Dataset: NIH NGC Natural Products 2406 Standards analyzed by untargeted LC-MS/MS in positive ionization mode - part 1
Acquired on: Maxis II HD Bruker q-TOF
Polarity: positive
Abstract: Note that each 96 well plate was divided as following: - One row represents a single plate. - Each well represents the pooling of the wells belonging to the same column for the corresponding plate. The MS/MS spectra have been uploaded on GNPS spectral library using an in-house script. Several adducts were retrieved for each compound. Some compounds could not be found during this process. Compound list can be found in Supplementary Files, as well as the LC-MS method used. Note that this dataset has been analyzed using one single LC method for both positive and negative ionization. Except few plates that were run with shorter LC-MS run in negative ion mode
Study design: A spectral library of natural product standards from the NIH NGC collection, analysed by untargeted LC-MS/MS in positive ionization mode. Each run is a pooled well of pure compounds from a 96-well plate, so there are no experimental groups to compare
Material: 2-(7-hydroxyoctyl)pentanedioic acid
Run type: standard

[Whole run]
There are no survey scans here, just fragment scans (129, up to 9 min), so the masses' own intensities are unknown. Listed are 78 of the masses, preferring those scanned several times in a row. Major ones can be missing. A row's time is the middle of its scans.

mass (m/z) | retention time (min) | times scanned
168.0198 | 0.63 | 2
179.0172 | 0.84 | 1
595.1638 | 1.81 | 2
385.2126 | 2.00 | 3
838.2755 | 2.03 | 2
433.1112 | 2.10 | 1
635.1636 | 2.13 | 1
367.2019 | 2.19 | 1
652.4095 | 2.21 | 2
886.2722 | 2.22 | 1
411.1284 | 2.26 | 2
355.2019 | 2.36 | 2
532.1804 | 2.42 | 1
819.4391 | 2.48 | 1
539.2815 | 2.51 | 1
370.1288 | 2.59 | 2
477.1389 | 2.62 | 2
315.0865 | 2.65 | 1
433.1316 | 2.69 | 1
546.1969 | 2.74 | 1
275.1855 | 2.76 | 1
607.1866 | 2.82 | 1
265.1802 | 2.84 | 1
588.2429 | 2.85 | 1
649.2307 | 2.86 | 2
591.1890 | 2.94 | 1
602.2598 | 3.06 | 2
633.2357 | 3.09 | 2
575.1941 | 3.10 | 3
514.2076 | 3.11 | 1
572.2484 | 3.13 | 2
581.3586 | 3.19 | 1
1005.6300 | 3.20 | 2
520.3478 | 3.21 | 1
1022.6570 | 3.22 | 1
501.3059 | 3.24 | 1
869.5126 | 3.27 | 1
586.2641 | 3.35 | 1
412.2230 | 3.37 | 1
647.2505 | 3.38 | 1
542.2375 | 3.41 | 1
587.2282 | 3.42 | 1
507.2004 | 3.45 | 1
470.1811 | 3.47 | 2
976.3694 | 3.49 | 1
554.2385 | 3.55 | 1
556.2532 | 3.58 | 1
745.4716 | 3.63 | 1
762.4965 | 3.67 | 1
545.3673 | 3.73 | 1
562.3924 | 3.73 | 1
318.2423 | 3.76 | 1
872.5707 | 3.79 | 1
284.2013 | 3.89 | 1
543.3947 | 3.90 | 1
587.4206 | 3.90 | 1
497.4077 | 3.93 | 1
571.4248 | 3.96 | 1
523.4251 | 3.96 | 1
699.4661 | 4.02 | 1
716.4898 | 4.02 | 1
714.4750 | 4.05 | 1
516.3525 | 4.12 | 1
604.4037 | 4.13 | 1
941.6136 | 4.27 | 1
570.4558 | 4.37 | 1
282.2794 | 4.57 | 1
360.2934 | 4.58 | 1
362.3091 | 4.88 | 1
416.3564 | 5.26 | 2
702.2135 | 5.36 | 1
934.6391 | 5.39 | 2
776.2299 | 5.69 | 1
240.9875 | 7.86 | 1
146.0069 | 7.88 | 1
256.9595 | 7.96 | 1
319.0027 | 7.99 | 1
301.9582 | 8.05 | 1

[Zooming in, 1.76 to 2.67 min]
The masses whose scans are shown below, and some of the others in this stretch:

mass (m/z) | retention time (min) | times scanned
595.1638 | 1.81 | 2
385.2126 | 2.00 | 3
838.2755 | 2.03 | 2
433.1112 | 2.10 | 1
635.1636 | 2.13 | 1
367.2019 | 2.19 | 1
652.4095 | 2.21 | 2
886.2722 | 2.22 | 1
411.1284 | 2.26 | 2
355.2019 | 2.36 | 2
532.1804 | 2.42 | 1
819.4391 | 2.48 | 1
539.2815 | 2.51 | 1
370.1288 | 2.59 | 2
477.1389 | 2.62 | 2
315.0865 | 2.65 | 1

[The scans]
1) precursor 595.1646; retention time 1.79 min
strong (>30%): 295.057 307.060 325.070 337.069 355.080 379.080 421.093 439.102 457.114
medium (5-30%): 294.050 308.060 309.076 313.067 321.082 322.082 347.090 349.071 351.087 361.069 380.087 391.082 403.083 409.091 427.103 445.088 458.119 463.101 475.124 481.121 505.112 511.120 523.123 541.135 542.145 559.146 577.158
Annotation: Ion formula C27H31O15+; adduct and structure open. Likely class: Flavonoids.
Peak assignments:
307.060: C18H11O5+
309.076: C18H13O5+
321.082: C12H17O10+
325.070: C18H13O6+
337.069: C19H13O6+
351.087: C20H15O6+
355.080: C19H15O7+
403.083: C16H19O12+
421.093: C16H21O13+
445.088: C25H17O8+
463.101: C25H19O9+
475.124: C23H23O11+
481.121: C18H25O15+
505.112: C27H21O10+
511.120: C26H23O11+
523.123: C27H23O11+
541.135: C27H25O12+ (loss of 3 H2O)
559.146: C27H27O13+ (loss of 2 H2O)
577.158: C27H29O14+ (loss of H2O)

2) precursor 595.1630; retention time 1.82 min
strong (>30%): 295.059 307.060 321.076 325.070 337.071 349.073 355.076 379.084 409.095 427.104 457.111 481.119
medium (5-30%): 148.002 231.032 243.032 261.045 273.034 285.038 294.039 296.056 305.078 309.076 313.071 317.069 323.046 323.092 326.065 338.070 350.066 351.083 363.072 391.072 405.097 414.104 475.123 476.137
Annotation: Ion formula C27H31O15+; adduct and structure open.
Peak assignments:
243.032: C6H11O10+
261.045: C6H13O11+
285.038: C15H9O6+
295.059: C17H11O5+
305.078: C19H13O4+
307.060: C18H11O5+
309.076: C18H13O5+
313.071: C17H13O6+
321.076: C19H13O5+
323.092: C19H15O5+
325.070: C18H13O6+
337.071: C19H13O6+
349.073: C13H17O11+
351.083: C20H15O6+
363.072: C17H15O9+
379.084: C14H19O12+
391.072: C11H19O15+
409.095: C15H21O13+
457.111: C23H21O10+
475.123: C23H23O11+

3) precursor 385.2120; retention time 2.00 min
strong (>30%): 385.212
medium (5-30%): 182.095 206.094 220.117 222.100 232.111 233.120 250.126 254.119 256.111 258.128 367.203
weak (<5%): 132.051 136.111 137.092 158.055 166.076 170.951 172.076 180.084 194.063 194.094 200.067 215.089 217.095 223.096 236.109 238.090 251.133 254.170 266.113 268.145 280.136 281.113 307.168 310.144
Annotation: Ion formula C22H29N2O4+; adduct and structure open. This scan alone may not settle the call.
Peak assignments:
136.111: C9H14N+
137.092: C4H13N2O3+
172.076: C11H10NO+
182.095: C13H12N+
217.095: C12H13N2O2+
223.096: C12H15O4+
236.109: C16H14NO+
250.126: C17H16NO+
254.119: C16H16NO2+
256.111: C19H14N+
258.128: C19H16N+
280.136: C18H18NO2+
310.144: C19H20NO3+ (loss of C3H9NO)
367.203: C22H27N2O3+ (loss of H2O)
385.212: precursor

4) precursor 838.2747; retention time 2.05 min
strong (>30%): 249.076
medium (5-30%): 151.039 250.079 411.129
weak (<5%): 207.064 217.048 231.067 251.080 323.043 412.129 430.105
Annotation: Tentatively aloenin, COc1cc(-c2c(C)cc(O)cc2OC2OC(CO)C(O)C(O)C2O)oc(=O)c1 or a related isomer (C19H22O10, [2M+NH4]+). Another ion of the same compound would help confirm this.
Peak assignments:
151.039: C8H7O3+
249.076: C13H13O5+
411.129: C19H23O10+

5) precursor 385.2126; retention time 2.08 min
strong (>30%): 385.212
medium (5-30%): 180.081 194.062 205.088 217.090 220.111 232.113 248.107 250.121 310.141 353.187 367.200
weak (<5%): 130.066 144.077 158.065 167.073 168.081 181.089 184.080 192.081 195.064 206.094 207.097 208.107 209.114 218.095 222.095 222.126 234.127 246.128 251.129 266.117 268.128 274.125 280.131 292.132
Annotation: Ion formula C22H29N2O4+; adduct and structure open.
Peak assignments:
130.066: C9H8N+
168.081: C12H10N+
180.081: C13H10N+
192.081: C14H10N+
194.062: C13H8NO+
220.111: C16H14N+
222.126: C16H16N+
234.127: C17H16N+
250.121: C17H16NO+
251.129: C14H19O4+
266.117: C17H16NO2+
274.125: C19H16NO+
280.131: C18H18NO2+
292.132: C19H18NO2+
310.141: C19H20NO3+ (loss of C3H9NO)
353.187: C21H25N2O3+ (loss of CH4O)
367.200: C22H27N2O3+ (loss of H2O)
385.212: precursor

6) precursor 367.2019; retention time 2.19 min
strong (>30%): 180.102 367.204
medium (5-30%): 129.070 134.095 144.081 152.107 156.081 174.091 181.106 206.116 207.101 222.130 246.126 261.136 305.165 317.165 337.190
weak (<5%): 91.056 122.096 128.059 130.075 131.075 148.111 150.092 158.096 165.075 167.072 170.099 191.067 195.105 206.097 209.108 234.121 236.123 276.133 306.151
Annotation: Ion formula C22H27N2O3+; adduct and structure open.
Peak assignments:
91.056: C7H7+
122.096: C8H12N+
129.070: C10H9+
134.095: C9H12N+
144.081: C10H10N+
148.111: C10H14N+
150.092: C9H12NO+
152.107: C9H14NO+
156.081: C11H10N+
167.072: C9H11O3+
174.091: C11H12NO+
180.102: C10H14NO2+
206.097: C15H12N+
206.116: C12H16NO2+
207.101: C12H15O3+
222.130: C16H16N+
246.126: C18H16N+
305.165: C20H21N2O+ (loss of C2H6O2)
317.165: C21H21N2O+
337.190: C21H25N2O2+ (loss of CH2O)
367.204: precursor

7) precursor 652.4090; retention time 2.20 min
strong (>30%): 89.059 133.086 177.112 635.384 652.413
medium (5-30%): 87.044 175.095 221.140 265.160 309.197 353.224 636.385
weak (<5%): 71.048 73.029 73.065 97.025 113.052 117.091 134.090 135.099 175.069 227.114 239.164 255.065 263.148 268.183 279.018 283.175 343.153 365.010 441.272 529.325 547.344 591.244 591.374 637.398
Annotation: [M+NH4]+ of C28H58O15, probably HO-PEG14-OH, OCCOCCOCCOCCOCCOCCOCCOCCOCCOCCOCCOCCOCCOCCO.
Peak assignments:
87.044: C4H7O2+
89.059: C4H9O2+ from *CCOCCO
133.086: C6H13O3+ from *CCOCCOCCO
175.095: C8H15O4+
177.112: C8H17O4+ from *CCOCCOCCOCCO
221.140: C10H21O5+ from *CCOCCOCCOCCOCCO
255.065: C15H11O4+
265.160: C19H21O+
353.224: C27H29+
635.384: C28H59O15+ (loss of NH3)
652.413: precursor
Possible structures for C28H58O15 [M+NH4]+ (probability):
HO-PEG14-OH, OCCOCCOCCOCCOCCOCCOCCOCCOCCOCCOCCOCCOCCOCCO, p=83%
something else, p=17%

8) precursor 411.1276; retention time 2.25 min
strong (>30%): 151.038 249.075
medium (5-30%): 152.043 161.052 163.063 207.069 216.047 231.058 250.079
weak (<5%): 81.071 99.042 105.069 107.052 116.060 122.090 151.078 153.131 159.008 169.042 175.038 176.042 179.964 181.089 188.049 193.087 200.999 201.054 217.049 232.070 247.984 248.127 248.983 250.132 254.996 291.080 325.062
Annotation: Tentatively aloenin, COc1cc(-c2c(C)cc(O)cc2OC2OC(CO)C(O)C(O)C2O)oc(=O)c1 or a related isomer (C19H22O10, [M+H]+).
Peak assignments:
151.038: C8H7O3+
249.075: C13H13O5+
Possible structures for C19H22O10 [M+H]+ (probability):
aloenin, COc1cc(-c2c(C)cc(O)cc2OC2OC(CO)C(O)C(O)C2O)oc(=O)c1, p=41%
COc1ccc(=O)oc1-c1c(C)cc(O)cc1OC1OC(CO)C(O)C(O)C1O, p=4%
something else, p=55%

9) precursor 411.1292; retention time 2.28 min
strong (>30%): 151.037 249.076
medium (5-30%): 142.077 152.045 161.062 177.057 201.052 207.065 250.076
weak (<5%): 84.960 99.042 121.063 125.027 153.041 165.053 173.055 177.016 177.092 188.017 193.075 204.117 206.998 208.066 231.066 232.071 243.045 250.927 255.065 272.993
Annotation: Likely aloenin, COc1cc(-c2c(C)cc(O)cc2OC2OC(CO)C(O)C(O)C2O)oc(=O)c1 or a close isomer (C19H22O10, [M+H]+).
Peak assignments:
151.037: C8H7O3+
177.092: C11H13O2+
207.065: C11H11O4+
249.076: C13H13O5+
Possible structures for C19H22O10 [M+H]+ (probability):
aloenin, COc1cc(-c2c(C)cc(O)cc2OC2OC(CO)C(O)C(O)C2O)oc(=O)c1, p=44%
something else, p=56%

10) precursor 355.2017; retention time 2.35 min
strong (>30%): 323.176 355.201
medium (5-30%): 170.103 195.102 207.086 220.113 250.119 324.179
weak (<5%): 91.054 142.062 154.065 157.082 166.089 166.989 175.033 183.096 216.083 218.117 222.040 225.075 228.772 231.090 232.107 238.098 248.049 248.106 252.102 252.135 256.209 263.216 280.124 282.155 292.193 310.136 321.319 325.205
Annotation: Ion formula C21H27N2O3+; adduct and structure open.
Peak assignments:
91.054: C7H7+
195.102: C11H15O3+
220.113: C16H14N+
252.102: C16H14NO2+
323.176: C20H23N2O2+ (loss of CH4O)
355.201: precursor

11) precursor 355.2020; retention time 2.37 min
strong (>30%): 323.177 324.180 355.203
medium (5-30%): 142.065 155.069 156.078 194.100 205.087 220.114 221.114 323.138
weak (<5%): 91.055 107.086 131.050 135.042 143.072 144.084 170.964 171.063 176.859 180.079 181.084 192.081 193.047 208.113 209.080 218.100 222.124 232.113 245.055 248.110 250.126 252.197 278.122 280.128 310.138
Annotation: Ion formula C21H27N2O3+; adduct and structure open.
Peak assignments:
142.065: C10H8N+
143.072: C7H11O3+
155.069: C8H11O3+
181.084: C10H13O3+
205.087: C12H13O3+
208.113: C15H14N+
220.114: C16H14N+
323.177: C20H23N2O2+ (loss of CH4O)
355.203: precursor

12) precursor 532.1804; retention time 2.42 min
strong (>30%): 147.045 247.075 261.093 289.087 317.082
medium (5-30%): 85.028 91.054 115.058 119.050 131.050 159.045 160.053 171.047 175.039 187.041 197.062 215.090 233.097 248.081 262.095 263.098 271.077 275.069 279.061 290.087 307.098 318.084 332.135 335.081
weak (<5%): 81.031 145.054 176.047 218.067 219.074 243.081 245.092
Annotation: C26H30NO11+; most likely C26H26O11 as [M+NH4]+. No structure assigned.
Peak assignments:
85.028: C4H5O2+
91.054: C7H7+
119.050: C8H7O+
131.050: C9H7O+
147.045: C9H7O2+
159.045: C10H7O2+
175.039: C10H7O3+
197.062: C13H9O2+
215.090: C10H15O5+
218.067: C8H12NO6+
233.097: C17H13O+
243.081: C18H11O+
247.075: C17H11O2+
261.093: C18H13O2+
271.077: C19H11O2+
275.069: C18H11O3+
289.087: C19H13O3+
290.087: C11H16NO8+
307.098: C19H15O4+
332.135: C14H22NO8+

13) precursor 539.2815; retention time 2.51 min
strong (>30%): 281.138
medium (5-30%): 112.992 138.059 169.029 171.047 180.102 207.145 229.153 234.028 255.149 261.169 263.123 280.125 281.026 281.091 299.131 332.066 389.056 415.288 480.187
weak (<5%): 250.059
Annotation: C26H44NaO10+; most likely C13H22O5 as [2M+Na]+. No structure assigned. Another ion of the same compound would help confirm this.
Peak assignments:
261.169: C13H25O5+
263.123: C13H20NaO4+
299.131: C11H23O9+

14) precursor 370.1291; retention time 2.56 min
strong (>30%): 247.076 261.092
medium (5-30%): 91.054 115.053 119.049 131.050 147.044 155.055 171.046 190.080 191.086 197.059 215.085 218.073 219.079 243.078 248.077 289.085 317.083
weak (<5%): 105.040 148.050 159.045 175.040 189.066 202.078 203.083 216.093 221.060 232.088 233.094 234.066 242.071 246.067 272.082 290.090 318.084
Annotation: [M+NH4]+ of C20H16O6; best candidate, uncertain: OC1C=CC(O)C23OC12C(O)C=CC31Oc2cccc3cccc(c23)O1.
Peak assignments:
91.054: C7H7+
115.053: C9H7+
119.049: C8H7O+
131.050: C9H7O+
147.044: C9H7O2+
155.055: C4H11O6+
159.045: C10H7O2+
171.046: C11H7O2+
191.086: C15H11+
197.059: C13H9O2+
215.085: C17H11+
219.079: C16H11O+
233.094: C17H13O+
243.078: C18H11O+
247.076: C17H11O2+
261.092: C18H13O2+
289.085: C19H13O3+
317.083: C20H13O4+ (loss of 2 H2O + NH3)
Possible structures for C20H16O6 [M+NH4]+ (probability):
OC1C=CC(O)C23OC12C(O)C=CC31Oc2cccc3cccc(c23)O1, p=61%
O=C1CCC(O)C23C=CC(O)C4(Oc5cccc6cccc(c56)O4)C12O3, p=4%
something else, p=35%

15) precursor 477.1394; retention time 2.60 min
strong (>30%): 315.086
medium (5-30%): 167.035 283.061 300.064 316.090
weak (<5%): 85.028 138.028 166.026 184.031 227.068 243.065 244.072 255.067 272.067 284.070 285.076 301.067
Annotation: Likely cirsimarin, COc1cc2oc(-c3ccc(OC4OC(CO)C(O)C(O)C4O)cc3)cc(=O)c2c(O)c1OC or a close isomer (C23H24O11, [M+H]+). Likely class: Flavonoids.
Peak assignments:
167.035: C8H7O4+
255.067: C15H11O4+
283.061: C16H11O5+
315.086: C17H15O6+

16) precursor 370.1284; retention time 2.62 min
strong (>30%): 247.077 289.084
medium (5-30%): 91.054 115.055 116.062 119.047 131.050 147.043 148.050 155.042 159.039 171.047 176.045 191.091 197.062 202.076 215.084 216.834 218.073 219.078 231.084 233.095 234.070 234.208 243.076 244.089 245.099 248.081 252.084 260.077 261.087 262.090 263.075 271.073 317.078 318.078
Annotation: [M+NH4]+ of C20H16O6; best candidate, uncertain: OC1C=CC(O)C23OC12C(O)C=CC31Oc2cccc3cccc(c23)O1.
Peak assignments:
91.054: C7H7+
115.055: C9H7+
131.050: C9H7O+
147.043: C9H7O2+
215.084: C17H11+
219.078: C16H11O+
231.084: C10H15O6+
233.095: C17H13O+
245.099: C18H13O+
247.077: C17H11O2+
252.084: C12H14NO5+
271.073: C19H11O2+
289.084: C19H13O3+
317.078: C20H13O4+ (loss of 2 H2O + NH3)
318.078: C19H12NO4+
Possible structures for C20H16O6 [M+NH4]+ (probability):
OC1C=CC(O)C23OC12C(O)C=CC31Oc2cccc3cccc(c23)O1, p=58%
O=C1CCC(O)C23C=CC(O)C4(Oc5cccc6cccc(c56)O4)C12O3, p=4%
something else, p=38%

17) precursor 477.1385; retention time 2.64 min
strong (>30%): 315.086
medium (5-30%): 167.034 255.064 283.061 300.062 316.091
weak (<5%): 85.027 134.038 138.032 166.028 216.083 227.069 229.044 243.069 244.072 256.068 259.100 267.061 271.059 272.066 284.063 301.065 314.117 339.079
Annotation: Likely cirsimarin, COc1cc2oc(-c3ccc(OC4OC(CO)C(O)C(O)C4O)cc3)cc(=O)c2c(O)c1OC or a close isomer (C23H24O11, [M+H]+).
Peak assignments:
167.034: C8H7O4+
255.064: C15H11O4+
283.061: C16H11O5+
315.086: C17H15O6+

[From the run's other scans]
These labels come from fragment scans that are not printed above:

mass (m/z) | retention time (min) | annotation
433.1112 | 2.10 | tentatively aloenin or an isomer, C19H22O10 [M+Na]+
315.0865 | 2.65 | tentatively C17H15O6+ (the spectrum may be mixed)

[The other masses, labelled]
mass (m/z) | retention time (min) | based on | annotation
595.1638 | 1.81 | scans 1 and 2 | C27H31O15+
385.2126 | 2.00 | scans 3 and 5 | probably C22H29N2O4+
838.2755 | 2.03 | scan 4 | tentatively aloenin or an isomer, C19H22O10 [2M+NH4]+
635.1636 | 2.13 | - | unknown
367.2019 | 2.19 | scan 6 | C22H27N2O3+
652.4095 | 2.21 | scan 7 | likely HO-PEG14-OH, C28H58O15 [M+NH4]+, usually a lab contaminant
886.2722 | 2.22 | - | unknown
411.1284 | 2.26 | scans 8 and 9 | likely aloenin or an isomer, C19H22O10 [M+H]+
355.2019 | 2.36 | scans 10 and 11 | C21H27N2O3+
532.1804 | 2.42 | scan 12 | probably C26H26O11 [M+NH4]+
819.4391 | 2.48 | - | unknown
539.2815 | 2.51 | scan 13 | probably C13H22O5 [2M+Na]+
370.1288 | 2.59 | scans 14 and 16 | tentatively OC1C=CC(O)C23OC12C(O)C=CC31Oc2cccc3cccc(c23)O1, C20H16O6 [M+NH4]+
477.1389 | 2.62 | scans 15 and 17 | likely cirsimarin or an isomer, C23H24O11 [M+H]+